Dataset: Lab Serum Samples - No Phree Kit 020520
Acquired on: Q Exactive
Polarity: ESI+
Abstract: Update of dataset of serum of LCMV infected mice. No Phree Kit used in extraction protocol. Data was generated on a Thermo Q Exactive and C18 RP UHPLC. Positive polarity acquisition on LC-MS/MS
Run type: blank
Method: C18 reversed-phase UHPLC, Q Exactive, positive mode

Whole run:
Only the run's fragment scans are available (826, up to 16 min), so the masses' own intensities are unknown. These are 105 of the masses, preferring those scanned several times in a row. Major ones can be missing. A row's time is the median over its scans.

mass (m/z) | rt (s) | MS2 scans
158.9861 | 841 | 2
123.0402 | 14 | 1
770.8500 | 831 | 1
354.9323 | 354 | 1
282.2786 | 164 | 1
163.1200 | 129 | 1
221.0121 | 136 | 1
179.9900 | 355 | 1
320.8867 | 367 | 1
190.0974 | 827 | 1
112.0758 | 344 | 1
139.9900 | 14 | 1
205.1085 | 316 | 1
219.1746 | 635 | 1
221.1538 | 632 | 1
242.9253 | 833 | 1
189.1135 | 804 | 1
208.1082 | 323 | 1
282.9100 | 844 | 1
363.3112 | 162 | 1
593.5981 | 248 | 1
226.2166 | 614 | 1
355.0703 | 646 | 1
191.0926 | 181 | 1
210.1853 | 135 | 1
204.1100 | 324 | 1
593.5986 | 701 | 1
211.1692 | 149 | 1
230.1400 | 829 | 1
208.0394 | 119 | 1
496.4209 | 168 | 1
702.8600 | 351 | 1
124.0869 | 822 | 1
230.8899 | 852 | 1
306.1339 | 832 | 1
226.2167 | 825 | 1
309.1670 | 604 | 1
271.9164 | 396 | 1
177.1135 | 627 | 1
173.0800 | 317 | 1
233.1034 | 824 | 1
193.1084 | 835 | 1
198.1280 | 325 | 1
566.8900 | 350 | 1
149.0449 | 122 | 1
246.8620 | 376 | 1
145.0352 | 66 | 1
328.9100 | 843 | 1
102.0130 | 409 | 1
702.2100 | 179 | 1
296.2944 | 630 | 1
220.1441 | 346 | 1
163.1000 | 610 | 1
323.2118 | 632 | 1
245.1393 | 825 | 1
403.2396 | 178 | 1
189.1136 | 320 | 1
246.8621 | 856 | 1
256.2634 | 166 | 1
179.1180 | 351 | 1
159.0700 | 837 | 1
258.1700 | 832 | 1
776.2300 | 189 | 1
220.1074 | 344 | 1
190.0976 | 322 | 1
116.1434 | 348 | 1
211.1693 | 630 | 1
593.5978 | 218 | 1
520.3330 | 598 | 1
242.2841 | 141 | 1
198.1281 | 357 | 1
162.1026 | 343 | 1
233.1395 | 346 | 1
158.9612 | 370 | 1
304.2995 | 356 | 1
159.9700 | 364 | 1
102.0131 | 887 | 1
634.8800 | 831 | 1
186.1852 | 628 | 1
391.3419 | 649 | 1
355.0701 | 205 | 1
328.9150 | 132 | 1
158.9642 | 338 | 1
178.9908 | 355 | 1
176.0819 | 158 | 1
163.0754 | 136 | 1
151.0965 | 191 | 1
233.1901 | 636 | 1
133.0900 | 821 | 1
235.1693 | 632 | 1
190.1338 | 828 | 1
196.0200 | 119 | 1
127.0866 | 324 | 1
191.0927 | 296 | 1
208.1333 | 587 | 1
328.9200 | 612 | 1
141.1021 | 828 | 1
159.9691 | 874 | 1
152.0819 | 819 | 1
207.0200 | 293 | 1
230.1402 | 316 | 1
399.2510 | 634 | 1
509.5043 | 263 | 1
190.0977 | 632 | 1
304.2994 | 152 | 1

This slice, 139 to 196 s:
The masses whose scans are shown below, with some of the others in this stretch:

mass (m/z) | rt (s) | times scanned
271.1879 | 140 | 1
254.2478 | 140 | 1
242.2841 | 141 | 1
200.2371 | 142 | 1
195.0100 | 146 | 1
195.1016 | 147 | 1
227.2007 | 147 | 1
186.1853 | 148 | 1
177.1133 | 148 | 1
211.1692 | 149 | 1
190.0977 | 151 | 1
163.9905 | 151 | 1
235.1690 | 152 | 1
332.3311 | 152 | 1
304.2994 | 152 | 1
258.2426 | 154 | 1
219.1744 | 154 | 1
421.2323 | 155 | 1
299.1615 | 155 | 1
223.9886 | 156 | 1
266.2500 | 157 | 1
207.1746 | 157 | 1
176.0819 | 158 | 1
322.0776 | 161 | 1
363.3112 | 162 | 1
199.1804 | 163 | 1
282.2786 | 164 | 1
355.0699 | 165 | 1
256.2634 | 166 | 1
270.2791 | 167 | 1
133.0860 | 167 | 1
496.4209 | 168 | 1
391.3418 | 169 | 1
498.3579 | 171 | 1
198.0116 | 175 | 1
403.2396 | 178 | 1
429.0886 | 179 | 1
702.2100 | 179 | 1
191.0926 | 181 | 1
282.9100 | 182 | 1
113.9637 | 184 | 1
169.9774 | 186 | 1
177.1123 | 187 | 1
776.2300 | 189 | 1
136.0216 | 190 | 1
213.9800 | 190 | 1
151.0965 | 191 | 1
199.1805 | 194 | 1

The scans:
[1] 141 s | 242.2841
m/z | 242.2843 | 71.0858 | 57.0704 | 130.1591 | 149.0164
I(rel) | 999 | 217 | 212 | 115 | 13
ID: The ion is C16H36N+. Estimated probability 1.00. Class: Organonitrogen compounds.
Peak assignments: 242.2843 precursor; 130.1591 C8H20N+; 71.0858 C5H11+; 57.0704 C4H9+

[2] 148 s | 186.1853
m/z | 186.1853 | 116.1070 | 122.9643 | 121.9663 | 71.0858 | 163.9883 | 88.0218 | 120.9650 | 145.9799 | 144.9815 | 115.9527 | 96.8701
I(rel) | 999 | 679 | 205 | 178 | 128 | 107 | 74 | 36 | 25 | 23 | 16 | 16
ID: C11H24NO+; most likely C11H23NO as [M+H]+. No structure assigned. Estimated probability 0.98.
Candidates for C11H23NO [M+H]+, with the chance of each: CCC(C)CNC(=O)C(C)C(C)C (in silico), p=10%; N-[(2S)-2-methylbutyl]hexanamide, CCCCCC(=O)NCC(C)CC, p=6%; 3-methyl-N-(2-methylbutyl)pentanamide, CCC(C)CNC(=O)CC(C)CC, p=6%; N-pentylhexanamide, CCCCCNC(=O)CCCCC, p=4%; not listed, p=74%
Peak assignments: 186.1853 precursor; 116.1070 C6H14NO+; 71.0858 C5H11+

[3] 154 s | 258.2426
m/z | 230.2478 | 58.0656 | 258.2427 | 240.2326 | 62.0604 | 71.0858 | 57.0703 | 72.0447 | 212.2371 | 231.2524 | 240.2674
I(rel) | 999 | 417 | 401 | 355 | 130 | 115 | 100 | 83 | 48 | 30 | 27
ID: C15H32NO2+; most likely C15H31NO2 as [M+H]+. No structure assigned. Estimated probability 0.92. Class: Carboxylic acids and derivatives.
Candidates for C15H31NO2 [M+H]+, with the chance of each: CCCCCCCCCCCCN(C=O)CCO (in silico), p=20%; not listed, p=80%
Peak assignments: 258.2427 precursor; 240.2326 C15H30NO+; 230.2478 C14H32NO+; 72.0447 C3H6NO+; 71.0858 C5H11+; 62.0604 C2H8NO+; 58.0656 C3H8N+; 57.0703 C4H9+

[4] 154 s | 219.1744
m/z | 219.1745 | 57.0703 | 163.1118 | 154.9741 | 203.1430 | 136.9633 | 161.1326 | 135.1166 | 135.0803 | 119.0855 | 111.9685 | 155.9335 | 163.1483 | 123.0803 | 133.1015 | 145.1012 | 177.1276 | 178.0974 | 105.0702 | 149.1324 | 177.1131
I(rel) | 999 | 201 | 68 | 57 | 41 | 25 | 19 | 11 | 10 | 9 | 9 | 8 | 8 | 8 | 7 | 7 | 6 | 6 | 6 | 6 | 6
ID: C15H23O+; most likely C15H22O as [M+H]+. No structure assigned. Estimated probability 0.91.
Candidates, with the chance of each: 3,5-Di-tert-butylbenzaldehyde, CC(C)(C)c1cc(C=O)cc(C(C)(C)C)c1 as [M+H]+, p=35%; 3,5-Di-tert-butyl-4-hydroxybenzyl alcohol, CC(C)(C)c1cc(CO)cc(C(C)(C)C)c1O as [M+H-H2O]+, p=8%; not listed, p=57%
Peak assignments: 219.1745 precursor; 203.1430 C14H19O+; 163.1118 C11H15O+; 161.1326 C12H17+; 135.1166 C10H15+; 135.0803 C9H11O+; 119.0855 C9H11+; 57.0703 C4H9+

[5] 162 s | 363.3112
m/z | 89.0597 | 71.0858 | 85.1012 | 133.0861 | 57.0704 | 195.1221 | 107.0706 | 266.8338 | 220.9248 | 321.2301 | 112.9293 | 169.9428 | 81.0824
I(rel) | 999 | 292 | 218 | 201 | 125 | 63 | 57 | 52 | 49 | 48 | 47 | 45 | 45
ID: C20H42O5, [M+H]+: 3,6,9,12-Tetraoxatetracosan-1-ol or an isomer (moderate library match). CCCCCCCCCCCCOCCOCCOCCOCCO Chain, branch and double-bond positions are not determined.
Peak assignments: 107.0706 C4H11O3+; 85.1012 C6H13+; 71.0858 C5H11+; 57.0704 C4H9+

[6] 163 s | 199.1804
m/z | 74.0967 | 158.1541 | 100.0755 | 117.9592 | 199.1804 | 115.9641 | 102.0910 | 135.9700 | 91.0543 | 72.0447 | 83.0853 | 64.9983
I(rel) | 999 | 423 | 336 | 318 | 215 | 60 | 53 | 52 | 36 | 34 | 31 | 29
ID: The ion is C11H23N2O+. Estimated probability 0.99. Class: Organic carbonic acids and derivatives.
Peak assignments: 199.1804 precursor; 158.1541 C9H20NO+; 102.0910 C5H12NO+; 100.0755 C5H10NO+; 74.0967 C4H12N+

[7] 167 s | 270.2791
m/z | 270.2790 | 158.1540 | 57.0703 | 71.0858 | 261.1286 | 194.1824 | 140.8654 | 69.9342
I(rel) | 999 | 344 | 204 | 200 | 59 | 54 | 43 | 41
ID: C17H36NO+; most likely C17H35NO as [M+H]+. No structure assigned. Estimated probability 0.96.
Candidates for C17H35NO [M+H]+, with the chance of each: N,N-bis(2-ethylhexyl)formamide, CCCCC(CC)CN(C=O)CC(CC)CCCC, p=18%; N,N-dioctylformamide, CCCCCCCCN(C=O)CCCCCCCC, p=6%; N-octylnonanamide, CCCCCCCCNC(=O)CCCCCCCC, p=4%; not listed, p=72%
Peak assignments: 270.2790 precursor; 158.1540 C9H20NO+; 71.0858 C5H11+; 57.0703 C4H9+

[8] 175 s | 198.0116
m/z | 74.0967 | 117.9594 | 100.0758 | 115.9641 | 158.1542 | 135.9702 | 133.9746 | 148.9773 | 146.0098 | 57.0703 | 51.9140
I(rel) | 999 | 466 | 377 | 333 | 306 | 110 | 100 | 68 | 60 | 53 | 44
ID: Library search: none. No confident formula.

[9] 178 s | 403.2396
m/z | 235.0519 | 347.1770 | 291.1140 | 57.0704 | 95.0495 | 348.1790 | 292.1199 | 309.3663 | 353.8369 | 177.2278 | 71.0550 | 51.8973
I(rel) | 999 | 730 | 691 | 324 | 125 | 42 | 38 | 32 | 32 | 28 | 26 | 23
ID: C24H36O3P+; most likely C24H35O3P as [M+H]+. No structure assigned. Estimated probability 0.97. Class: Benzene and substituted derivatives.
Candidates for C24H35O3P [M+H]+, with the chance of each: CC(C)(C)c1ccc(OP(O)Oc2ccc(C(C)(C)C)cc2C(C)(C)C)cc1, p=12%; CC(C)(C)c1ccc(OP(O)Oc2ccccc2C(C)(C)C)c(C(C)(C)C)c1, p=9%; CCCCOP(Oc1ccc(C(C)(C)C)cc1)Oc1ccc(C(C)(C)C)cc1 (in silico), p=4%; not listed, p=75%
Peak assignments: 347.1770 C20H28O3P+; 235.0519 C12H12O3P+; 57.0704 C4H9+

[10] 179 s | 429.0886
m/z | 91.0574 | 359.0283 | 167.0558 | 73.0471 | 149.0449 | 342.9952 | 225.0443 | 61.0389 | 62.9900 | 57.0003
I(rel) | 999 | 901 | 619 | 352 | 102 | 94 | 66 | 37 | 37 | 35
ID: Reads as siloxane background ion. Estimated probability 0.95.

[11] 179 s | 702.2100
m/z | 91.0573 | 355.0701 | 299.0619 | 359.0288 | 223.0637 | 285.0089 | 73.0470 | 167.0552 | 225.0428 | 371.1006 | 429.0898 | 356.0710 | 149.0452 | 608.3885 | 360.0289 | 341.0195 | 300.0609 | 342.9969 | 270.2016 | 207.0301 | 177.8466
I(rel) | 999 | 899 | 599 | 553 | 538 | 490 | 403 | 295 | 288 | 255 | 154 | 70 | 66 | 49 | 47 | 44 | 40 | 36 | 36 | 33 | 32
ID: Reads as siloxane background ion. Estimated probability 0.95.

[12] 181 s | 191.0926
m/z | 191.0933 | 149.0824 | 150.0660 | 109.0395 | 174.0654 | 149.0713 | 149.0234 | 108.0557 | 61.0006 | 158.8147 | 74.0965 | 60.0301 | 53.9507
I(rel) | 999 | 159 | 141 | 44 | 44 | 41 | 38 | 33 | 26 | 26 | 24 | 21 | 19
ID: Ion formula probably C9H11N4O+. This spectrum alone may not be enough to confirm it. Estimated probability 0.84.
Peak assignments: 191.0933 precursor; 150.0660 C7H8N3O+; 149.0824 C7H9N4+; 149.0713 C8H9N2O+; 109.0395 C5H5N2O+; 108.0557 C5H6N3+

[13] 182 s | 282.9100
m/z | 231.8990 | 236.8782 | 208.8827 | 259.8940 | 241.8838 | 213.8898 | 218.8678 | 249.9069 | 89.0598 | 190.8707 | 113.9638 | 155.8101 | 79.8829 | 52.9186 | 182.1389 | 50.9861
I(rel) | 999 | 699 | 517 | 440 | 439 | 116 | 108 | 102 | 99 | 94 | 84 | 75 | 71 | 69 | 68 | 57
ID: Reads as inorganic or metal-containing ion. Estimated probability 0.80.

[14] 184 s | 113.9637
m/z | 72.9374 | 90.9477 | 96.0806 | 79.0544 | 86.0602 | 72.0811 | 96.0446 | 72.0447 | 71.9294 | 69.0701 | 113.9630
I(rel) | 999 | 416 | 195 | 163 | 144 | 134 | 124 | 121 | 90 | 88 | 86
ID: Probably not a sample metabolite as such: iron adduct ion, FeC2H4NO+. Estimated probability 0.97.

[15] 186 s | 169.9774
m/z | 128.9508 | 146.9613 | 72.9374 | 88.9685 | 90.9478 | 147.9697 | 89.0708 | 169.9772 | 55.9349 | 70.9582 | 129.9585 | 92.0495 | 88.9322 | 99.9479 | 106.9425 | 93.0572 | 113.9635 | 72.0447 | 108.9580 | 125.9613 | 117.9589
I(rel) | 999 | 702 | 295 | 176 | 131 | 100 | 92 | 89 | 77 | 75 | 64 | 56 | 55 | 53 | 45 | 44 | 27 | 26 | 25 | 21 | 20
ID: Reads as inorganic or metal-containing ion. Estimated probability 0.80.

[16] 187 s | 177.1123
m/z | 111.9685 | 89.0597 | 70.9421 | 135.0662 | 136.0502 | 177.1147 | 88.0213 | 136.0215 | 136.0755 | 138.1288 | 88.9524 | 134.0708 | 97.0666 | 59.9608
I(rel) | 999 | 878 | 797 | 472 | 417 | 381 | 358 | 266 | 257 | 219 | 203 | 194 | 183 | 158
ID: Ion formula probably C8H17O4+.

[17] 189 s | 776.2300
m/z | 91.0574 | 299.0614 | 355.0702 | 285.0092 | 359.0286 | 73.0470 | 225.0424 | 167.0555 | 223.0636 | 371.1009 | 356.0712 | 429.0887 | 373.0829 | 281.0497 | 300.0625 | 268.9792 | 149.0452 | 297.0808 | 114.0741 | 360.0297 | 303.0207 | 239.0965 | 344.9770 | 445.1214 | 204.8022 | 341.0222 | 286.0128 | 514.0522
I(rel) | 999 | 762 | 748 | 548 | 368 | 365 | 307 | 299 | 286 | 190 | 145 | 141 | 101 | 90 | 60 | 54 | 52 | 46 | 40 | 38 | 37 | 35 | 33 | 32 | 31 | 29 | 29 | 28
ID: Reads as siloxane background ion. Estimated probability 0.95.

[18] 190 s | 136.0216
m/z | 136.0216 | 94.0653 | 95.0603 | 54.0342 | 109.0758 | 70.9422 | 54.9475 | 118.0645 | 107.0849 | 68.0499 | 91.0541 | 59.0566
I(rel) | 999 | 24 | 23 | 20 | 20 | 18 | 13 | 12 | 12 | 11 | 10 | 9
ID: Ion formula probably C7H6NS+. This spectrum alone may not be enough to confirm it.

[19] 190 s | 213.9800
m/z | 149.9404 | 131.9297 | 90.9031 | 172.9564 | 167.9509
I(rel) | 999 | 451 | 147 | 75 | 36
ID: Reads as inorganic or metal-containing ion. Estimated probability 0.80.

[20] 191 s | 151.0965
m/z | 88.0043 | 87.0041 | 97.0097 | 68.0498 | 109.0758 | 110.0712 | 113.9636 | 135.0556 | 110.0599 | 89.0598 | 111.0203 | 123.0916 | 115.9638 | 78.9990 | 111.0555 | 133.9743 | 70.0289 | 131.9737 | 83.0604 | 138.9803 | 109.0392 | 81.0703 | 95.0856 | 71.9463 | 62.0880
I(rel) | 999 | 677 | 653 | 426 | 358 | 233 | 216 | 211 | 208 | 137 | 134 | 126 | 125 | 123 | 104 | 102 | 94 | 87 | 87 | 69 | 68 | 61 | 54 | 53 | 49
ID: Ion formula probably C6H15O4+. Much of the strong signal is not assigned to this ion.

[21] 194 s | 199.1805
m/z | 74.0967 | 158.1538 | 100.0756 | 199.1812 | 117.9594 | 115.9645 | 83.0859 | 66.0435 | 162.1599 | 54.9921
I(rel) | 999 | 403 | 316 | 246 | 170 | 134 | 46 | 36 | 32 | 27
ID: The ion is C11H23N2O+. Estimated probability 1.00. Class: Organic carbonic acids and derivatives.
Peak assignments: 199.1812 precursor; 158.1538 C9H20NO+; 100.0756 C5H10NO+; 83.0859 C6H11+; 74.0967 C4H12N+

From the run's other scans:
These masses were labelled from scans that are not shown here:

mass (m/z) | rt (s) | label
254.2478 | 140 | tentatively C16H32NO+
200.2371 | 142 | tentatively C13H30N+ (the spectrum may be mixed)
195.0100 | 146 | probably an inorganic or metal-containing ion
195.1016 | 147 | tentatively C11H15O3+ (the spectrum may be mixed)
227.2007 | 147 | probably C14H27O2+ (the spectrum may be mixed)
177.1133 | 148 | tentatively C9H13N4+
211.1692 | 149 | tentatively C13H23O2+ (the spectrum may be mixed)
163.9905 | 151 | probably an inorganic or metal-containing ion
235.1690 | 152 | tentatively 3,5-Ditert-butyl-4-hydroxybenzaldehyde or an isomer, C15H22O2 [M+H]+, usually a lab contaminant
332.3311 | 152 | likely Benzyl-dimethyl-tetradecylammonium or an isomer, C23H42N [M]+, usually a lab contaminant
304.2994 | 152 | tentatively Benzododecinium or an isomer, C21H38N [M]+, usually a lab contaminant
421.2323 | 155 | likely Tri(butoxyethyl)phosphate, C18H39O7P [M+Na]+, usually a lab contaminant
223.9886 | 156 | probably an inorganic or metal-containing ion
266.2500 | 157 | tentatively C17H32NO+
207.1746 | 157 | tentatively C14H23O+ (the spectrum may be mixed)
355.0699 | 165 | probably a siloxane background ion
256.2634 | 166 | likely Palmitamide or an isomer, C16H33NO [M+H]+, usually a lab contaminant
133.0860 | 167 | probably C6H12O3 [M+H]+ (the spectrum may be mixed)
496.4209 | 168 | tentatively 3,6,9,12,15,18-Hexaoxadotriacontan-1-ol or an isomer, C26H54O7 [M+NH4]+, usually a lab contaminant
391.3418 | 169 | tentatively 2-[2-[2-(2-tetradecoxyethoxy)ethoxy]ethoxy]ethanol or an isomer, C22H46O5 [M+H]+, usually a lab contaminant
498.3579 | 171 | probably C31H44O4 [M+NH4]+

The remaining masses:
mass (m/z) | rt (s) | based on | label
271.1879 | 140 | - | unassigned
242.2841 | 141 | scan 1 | C16H36N+
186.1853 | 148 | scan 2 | probably C11H23NO [M+H]+
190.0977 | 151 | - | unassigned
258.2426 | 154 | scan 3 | probably C15H31NO2 [M+H]+
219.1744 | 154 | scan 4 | probably C15H22O [M+H]+
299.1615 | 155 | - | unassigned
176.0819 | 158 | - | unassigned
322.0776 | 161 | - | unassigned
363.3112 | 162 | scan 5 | tentatively 3,6,9,12-Tetraoxatetracosan-1-ol or an isomer, C20H42O5 [M+H]+, usually a lab contaminant
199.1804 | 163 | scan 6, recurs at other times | C11H23N2O+ (perhaps background, or a peak's tail)
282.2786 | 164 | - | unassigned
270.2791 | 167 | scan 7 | probably C17H35NO [M+H]+
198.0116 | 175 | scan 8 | unassigned
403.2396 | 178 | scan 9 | probably C24H35O3P [M+H]+
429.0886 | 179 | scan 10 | probably a siloxane background ion
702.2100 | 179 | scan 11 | probably a siloxane background ion
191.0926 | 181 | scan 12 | tentatively C9H11N4O+
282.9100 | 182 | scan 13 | probably an inorganic or metal-containing ion
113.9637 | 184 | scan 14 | probably an iron adduct ion
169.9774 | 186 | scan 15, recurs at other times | probably an inorganic or metal-containing ion (perhaps background, or a peak's tail)
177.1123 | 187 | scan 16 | tentatively C8H17O4+
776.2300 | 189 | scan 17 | probably a siloxane background ion
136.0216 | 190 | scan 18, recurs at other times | tentatively C7H6NS+ (perhaps background, or a peak's tail)
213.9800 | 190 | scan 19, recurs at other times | probably an inorganic or metal-containing ion (perhaps background, or a peak's tail)
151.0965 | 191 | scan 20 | tentatively C6H15O4+ (the spectrum may be mixed)
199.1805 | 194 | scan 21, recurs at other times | C11H23N2O+ (perhaps background, or a peak's tail)